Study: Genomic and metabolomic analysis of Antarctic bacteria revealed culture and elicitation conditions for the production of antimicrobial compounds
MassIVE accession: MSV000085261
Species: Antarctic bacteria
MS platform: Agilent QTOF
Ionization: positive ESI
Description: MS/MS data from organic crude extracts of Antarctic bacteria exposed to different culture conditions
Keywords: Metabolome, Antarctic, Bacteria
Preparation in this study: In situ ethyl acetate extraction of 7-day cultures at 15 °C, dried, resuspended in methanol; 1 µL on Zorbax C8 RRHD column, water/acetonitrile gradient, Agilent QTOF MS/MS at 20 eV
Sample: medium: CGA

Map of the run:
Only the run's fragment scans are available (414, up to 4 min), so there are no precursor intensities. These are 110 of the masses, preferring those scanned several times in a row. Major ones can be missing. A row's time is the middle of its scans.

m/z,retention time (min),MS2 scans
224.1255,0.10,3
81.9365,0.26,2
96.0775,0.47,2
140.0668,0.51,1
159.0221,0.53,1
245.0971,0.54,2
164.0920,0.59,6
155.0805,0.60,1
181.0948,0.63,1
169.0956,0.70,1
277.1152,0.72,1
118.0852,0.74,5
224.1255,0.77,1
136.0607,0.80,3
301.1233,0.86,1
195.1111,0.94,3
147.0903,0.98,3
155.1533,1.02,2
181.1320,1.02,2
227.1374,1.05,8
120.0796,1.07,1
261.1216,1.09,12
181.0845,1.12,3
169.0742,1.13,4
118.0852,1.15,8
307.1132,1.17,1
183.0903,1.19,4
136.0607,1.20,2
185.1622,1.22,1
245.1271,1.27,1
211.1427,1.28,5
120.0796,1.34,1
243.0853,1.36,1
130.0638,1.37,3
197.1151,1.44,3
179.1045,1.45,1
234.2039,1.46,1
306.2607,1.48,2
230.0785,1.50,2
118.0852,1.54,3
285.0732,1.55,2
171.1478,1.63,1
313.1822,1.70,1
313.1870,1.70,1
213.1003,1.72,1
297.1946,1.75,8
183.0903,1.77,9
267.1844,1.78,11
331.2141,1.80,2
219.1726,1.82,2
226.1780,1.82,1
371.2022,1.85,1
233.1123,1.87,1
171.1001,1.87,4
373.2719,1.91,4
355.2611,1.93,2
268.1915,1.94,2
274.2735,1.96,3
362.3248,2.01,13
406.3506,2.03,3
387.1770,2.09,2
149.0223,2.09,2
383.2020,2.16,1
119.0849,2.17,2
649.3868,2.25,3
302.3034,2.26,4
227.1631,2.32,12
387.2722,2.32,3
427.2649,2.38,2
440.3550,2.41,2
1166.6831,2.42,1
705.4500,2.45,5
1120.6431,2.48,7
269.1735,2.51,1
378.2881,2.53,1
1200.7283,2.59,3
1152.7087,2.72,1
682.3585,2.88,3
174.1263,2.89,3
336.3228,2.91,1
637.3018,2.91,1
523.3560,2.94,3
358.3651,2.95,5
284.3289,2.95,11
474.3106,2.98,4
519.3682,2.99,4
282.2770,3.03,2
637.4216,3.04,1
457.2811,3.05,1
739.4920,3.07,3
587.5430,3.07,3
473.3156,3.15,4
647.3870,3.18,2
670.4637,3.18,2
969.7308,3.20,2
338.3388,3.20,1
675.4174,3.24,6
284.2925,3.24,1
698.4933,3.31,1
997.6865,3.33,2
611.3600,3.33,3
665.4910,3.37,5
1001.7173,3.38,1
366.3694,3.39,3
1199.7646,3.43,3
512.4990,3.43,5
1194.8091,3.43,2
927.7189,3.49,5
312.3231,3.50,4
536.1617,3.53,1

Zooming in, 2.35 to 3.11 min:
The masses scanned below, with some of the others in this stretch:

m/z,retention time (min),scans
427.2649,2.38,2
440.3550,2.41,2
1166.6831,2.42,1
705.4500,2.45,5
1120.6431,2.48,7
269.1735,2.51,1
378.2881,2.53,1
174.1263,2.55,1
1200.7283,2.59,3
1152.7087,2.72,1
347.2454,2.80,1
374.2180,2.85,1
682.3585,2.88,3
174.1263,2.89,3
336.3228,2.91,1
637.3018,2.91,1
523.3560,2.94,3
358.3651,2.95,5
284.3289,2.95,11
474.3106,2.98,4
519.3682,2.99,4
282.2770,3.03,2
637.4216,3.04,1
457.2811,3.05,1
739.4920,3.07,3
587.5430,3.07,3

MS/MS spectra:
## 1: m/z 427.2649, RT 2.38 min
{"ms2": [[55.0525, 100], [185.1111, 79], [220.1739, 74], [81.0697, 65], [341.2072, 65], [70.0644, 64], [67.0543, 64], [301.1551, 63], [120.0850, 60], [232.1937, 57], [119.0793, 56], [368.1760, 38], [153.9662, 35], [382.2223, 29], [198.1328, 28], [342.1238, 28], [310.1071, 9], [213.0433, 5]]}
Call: Fragments with one fitting formula: 81.0697 C6H9+, 70.0644 C4H8N+, 67.0543 C5H7+, 55.0525 C4H7+. Possible markers: 70.0644 (proline immonium). Formula: undetermined. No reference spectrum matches.

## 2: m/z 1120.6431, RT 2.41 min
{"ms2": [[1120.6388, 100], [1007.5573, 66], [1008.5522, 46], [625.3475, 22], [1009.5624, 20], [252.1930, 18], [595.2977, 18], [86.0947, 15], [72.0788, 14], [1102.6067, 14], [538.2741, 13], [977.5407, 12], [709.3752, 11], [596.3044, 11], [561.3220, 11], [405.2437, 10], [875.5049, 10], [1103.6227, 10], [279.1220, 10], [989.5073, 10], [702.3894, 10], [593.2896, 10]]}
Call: Precursor loses NH3 to 1103.6227. Fragments with one fitting formula: 86.0947 C5H12N+. Possible markers: 86.0947 (leucine or isoleucine immonium). Formula: undetermined. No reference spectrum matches.

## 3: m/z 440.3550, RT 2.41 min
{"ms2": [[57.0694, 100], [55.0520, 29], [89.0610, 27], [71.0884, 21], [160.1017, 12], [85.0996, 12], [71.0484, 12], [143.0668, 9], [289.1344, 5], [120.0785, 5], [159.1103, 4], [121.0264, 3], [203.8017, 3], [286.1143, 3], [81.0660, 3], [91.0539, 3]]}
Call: Ion C22H50NO7+, likely [M+NH4]+ of C22H46O7; structure open. Confidence 0.81.
Ranked candidates for C22H46O7 [M+NH4]+: CCCCCCCCCCOCCOCCOCCOCCOCCOCCO (0.50); something else (0.50)
Peak assignments: 89.0610: C4H9O2+; 85.0996: C6H13+; 71.0484: C4H7O+; 57.0694: C4H9+

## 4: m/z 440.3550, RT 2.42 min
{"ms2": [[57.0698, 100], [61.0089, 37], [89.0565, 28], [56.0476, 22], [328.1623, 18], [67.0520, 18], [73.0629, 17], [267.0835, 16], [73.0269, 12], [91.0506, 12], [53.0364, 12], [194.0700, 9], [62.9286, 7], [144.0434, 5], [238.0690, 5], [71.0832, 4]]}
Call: Best ion formula, uncertain: C22H50NO7+. A better scan would help confirm this. Much of the strong signal is not assigned to this ion.

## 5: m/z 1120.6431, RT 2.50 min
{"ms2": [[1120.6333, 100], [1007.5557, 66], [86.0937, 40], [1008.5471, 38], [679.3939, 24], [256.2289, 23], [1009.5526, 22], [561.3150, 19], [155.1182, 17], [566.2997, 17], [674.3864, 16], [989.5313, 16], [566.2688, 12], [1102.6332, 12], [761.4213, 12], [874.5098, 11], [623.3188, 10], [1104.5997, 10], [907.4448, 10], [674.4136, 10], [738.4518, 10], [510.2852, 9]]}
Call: Precursor loses H2O to 1102.6332. Formula: undetermined. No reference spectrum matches.

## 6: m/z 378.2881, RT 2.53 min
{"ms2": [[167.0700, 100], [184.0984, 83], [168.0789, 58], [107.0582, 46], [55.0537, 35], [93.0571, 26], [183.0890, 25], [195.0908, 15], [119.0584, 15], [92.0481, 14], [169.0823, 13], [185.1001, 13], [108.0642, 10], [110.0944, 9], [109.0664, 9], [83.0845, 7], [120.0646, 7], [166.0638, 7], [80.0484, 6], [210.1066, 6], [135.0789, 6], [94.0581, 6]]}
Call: Fragments with one fitting formula: 83.0845 C6H11+, 55.0537 C4H7+. Formula: undetermined. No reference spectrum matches.

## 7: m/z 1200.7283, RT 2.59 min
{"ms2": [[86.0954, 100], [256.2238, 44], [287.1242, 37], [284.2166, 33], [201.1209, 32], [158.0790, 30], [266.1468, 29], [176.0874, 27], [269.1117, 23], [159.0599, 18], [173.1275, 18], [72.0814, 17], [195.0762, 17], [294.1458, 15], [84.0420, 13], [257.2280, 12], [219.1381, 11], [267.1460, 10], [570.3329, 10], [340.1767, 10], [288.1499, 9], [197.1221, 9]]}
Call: Fragments with one fitting formula: 86.0954 C5H12N+, 72.0814 C4H10N+. Possible markers: 86.0954 (leucine or isoleucine immonium). Formula: undetermined. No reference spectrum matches.

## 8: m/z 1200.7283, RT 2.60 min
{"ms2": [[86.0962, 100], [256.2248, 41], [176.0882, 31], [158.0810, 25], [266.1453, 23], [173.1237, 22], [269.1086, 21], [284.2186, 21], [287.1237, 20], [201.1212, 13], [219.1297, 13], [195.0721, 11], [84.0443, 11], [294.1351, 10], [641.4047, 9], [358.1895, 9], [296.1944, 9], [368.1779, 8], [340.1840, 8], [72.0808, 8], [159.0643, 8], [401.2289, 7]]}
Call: Fragments with one fitting formula: 86.0962 C5H12N+, 84.0443 C4H6NO+, 72.0808 C4H10N+. Possible markers: 86.0962 (leucine or isoleucine immonium). Formula: undetermined. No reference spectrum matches.

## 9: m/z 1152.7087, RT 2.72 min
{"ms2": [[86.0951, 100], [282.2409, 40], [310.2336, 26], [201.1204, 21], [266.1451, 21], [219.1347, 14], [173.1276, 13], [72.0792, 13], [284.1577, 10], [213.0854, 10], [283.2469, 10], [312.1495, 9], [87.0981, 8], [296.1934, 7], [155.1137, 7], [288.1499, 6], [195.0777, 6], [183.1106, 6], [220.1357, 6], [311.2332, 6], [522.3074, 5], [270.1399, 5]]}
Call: Fragments with one fitting formula: 86.0951 C5H12N+, 72.0792 C4H10N+. Possible markers: 86.0951 (leucine or isoleucine immonium). Formula: undetermined. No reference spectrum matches.

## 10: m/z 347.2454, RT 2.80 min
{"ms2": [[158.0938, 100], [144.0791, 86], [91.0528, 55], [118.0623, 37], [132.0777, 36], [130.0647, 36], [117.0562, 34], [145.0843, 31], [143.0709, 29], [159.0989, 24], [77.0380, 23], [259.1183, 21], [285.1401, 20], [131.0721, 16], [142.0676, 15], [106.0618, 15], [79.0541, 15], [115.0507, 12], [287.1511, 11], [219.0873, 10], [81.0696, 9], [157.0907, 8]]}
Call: Fragments with one fitting formula: 79.0541 C6H7+. Formula: undetermined. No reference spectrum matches.

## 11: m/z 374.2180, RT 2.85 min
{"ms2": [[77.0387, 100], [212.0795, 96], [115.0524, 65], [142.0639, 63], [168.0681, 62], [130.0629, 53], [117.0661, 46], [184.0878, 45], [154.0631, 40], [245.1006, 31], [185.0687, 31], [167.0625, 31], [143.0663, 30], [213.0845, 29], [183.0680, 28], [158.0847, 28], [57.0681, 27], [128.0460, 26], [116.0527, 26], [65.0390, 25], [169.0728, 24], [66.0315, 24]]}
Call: Ion C24H28N3O+, likely [M+H]+ of C24H27N3O; structure open. A better scan would help confirm this. Confidence 0.81.
Peak assignments: 212.0795: C12H10N3O+; 185.0687: C11H9N2O+; 154.0631: C11H8N+; 142.0639: C10H8N+; 115.0524: C9H7+; 77.0387: C6H5+; 65.0390: C5H5+; 57.0681: C4H9+

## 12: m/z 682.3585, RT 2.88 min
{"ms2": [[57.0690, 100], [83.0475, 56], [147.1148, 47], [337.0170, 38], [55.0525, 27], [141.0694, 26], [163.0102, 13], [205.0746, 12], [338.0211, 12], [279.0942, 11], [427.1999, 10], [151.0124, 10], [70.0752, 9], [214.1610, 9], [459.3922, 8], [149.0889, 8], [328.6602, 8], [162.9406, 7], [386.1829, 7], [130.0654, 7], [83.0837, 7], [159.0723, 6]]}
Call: Fragments with one fitting formula: 130.0654 C9H8N+, 83.0837 C6H11+, 57.0690 C4H9+, 55.0525 C4H7+. Formula: undetermined. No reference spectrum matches.

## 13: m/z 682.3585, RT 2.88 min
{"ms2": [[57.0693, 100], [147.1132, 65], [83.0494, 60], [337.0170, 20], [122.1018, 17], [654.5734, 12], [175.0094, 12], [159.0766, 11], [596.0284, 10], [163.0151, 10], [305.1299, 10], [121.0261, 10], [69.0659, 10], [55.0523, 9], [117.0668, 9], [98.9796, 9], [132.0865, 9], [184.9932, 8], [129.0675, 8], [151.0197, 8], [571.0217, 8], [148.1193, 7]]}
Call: Fragments with one fitting formula: 57.0693 C4H9+. Formula: undetermined. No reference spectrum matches.

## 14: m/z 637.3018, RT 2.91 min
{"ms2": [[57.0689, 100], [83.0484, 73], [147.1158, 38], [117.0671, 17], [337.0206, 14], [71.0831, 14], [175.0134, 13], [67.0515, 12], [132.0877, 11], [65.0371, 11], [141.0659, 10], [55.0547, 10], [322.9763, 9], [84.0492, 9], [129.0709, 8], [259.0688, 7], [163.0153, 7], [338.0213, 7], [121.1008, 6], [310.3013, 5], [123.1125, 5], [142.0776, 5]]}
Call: Fragments with one fitting formula: 57.0689 C4H9+, 55.0547 C4H7+. Formula: undetermined. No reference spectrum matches.

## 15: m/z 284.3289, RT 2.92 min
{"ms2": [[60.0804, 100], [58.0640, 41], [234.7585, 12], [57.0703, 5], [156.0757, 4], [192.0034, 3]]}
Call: Likely cetrimonium, CCCCCCCCCCCCCCCC[N+](C)(C)C or a close isomer (C19H42N, [M]+). Confidence 0.88. Class: Organonitrogen compounds.
Peak assignments: 60.0804: C3H10N+; 58.0640: C3H8N+; 57.0703: C4H9+

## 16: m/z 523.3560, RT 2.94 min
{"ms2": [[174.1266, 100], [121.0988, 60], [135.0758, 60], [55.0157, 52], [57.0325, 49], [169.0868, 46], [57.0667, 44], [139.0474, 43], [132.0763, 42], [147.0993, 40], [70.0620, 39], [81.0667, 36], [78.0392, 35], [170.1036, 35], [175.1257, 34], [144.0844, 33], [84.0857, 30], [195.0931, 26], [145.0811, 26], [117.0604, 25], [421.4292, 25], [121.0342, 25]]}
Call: Fragments with one fitting formula: 57.0325 C3H5O+. Formula: undetermined. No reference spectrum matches.

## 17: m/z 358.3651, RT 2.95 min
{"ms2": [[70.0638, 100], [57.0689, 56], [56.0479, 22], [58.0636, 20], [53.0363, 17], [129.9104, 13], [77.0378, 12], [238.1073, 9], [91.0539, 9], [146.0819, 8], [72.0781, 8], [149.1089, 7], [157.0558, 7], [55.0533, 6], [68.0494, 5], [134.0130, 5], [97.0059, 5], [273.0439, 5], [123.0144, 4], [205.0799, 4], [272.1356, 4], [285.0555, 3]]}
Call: Best ion formula, uncertain: C22H48NO2+. Confidence 0.87.
Peak assignments: 57.0689: C4H9+; 55.0533: C4H7+

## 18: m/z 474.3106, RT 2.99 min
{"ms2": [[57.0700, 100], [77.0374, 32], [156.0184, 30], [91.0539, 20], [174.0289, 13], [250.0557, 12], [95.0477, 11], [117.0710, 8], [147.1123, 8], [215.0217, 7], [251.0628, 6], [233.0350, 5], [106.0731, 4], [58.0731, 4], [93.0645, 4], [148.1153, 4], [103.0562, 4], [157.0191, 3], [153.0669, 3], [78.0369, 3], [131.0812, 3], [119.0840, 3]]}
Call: Best ion formula, uncertain: C28H45NO3P+. Confidence 0.79.
Peak assignments: 233.0350: C12H10O3P+; 117.0710: C9H9+; 91.0539: C7H7+; 77.0374: C6H5+; 57.0700: C4H9+

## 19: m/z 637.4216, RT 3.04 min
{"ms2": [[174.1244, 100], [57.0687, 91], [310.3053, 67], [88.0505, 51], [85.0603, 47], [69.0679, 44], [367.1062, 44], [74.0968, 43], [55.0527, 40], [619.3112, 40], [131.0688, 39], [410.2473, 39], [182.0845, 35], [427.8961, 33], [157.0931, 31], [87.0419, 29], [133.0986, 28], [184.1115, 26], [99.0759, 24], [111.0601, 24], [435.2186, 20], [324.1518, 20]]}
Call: Fragments with one fitting formula: 74.0968 C4H12N+, 57.0687 C4H9+, 55.0527 C4H7+. Formula: undetermined. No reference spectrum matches.

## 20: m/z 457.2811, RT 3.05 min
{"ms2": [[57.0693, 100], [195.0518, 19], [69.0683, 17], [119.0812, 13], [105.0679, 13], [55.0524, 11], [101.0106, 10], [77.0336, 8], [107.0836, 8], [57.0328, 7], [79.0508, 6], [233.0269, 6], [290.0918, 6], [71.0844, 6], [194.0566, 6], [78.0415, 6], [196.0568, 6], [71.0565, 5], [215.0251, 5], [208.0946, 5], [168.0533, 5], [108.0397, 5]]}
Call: Best ion formula, uncertain: C28H42O3P+. This ion alone may not settle the call. Confidence 0.57.
Peak assignments: 107.0836: C8H11+; 105.0679: C8H9+; 71.0844: C5H11+; 69.0683: C5H9+; 57.0693: C4H9+

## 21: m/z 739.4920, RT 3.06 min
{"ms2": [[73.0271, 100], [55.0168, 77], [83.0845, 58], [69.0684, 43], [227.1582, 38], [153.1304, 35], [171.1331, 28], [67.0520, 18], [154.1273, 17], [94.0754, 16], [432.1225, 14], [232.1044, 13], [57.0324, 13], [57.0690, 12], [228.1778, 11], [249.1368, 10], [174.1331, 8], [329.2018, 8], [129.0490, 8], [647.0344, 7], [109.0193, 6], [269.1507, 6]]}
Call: Fragments with one fitting formula: 83.0845 C6H11+, 73.0271 C3H5O2+, 69.0684 C5H9+, 57.0690 C4H9+, 57.0324 C3H5O+, 55.0168 C3H3O+. Formula: undetermined. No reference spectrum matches.

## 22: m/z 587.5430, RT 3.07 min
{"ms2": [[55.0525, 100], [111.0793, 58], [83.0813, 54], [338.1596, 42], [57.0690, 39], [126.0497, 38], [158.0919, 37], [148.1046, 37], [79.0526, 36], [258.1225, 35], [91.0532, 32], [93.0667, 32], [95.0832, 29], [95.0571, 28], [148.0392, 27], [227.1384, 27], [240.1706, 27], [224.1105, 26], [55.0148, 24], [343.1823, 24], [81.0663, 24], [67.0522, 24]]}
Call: Tentatively N-[2-(hexadecanoylamino)ethyl]octadecanamide, CCCCCCCCCCCCCCCCCC(=O)NCCNC(=O)CCCCCCCCCCCCCCC or a related isomer (C36H72N2O2, [M+Na]+). This ion alone may not settle the call. Confidence 0.54.
Peak assignments: 95.0571: C3H8N2Na+; 91.0532: C7H7+; 57.0690: C4H9+; 55.0525: C4H7+; 55.0148: CH4NaO+

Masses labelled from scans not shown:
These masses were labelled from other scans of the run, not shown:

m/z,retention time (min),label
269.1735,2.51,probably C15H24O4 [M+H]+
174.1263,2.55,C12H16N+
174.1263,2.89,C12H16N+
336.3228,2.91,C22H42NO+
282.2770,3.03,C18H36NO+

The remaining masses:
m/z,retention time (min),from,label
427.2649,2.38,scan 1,unknown
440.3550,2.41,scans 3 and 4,probably C22H46O7 [M+NH4]+
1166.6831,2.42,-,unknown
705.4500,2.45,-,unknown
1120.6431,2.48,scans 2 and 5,unknown
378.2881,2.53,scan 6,unknown
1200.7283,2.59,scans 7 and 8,unknown
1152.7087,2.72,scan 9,unknown
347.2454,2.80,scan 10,unknown
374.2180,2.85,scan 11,probably C24H27N3O [M+H]+
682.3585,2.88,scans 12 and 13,unknown
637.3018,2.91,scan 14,unknown
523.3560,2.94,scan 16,unknown
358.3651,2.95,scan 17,tentatively C22H48NO2+
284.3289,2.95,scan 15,"likely cetrimonium or an isomer, C19H42N [M]+, usually a lab contaminant"
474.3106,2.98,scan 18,tentatively C28H45NO3P+
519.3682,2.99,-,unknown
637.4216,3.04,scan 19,unknown
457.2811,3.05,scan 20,tentatively C28H42O3P+
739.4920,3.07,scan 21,unknown
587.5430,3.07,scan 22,"tentatively N-[2-(hexadecanoylamino)ethyl]octadecanamide or an isomer, C36H72N2O2 [M+Na]+, usually a lab contaminant"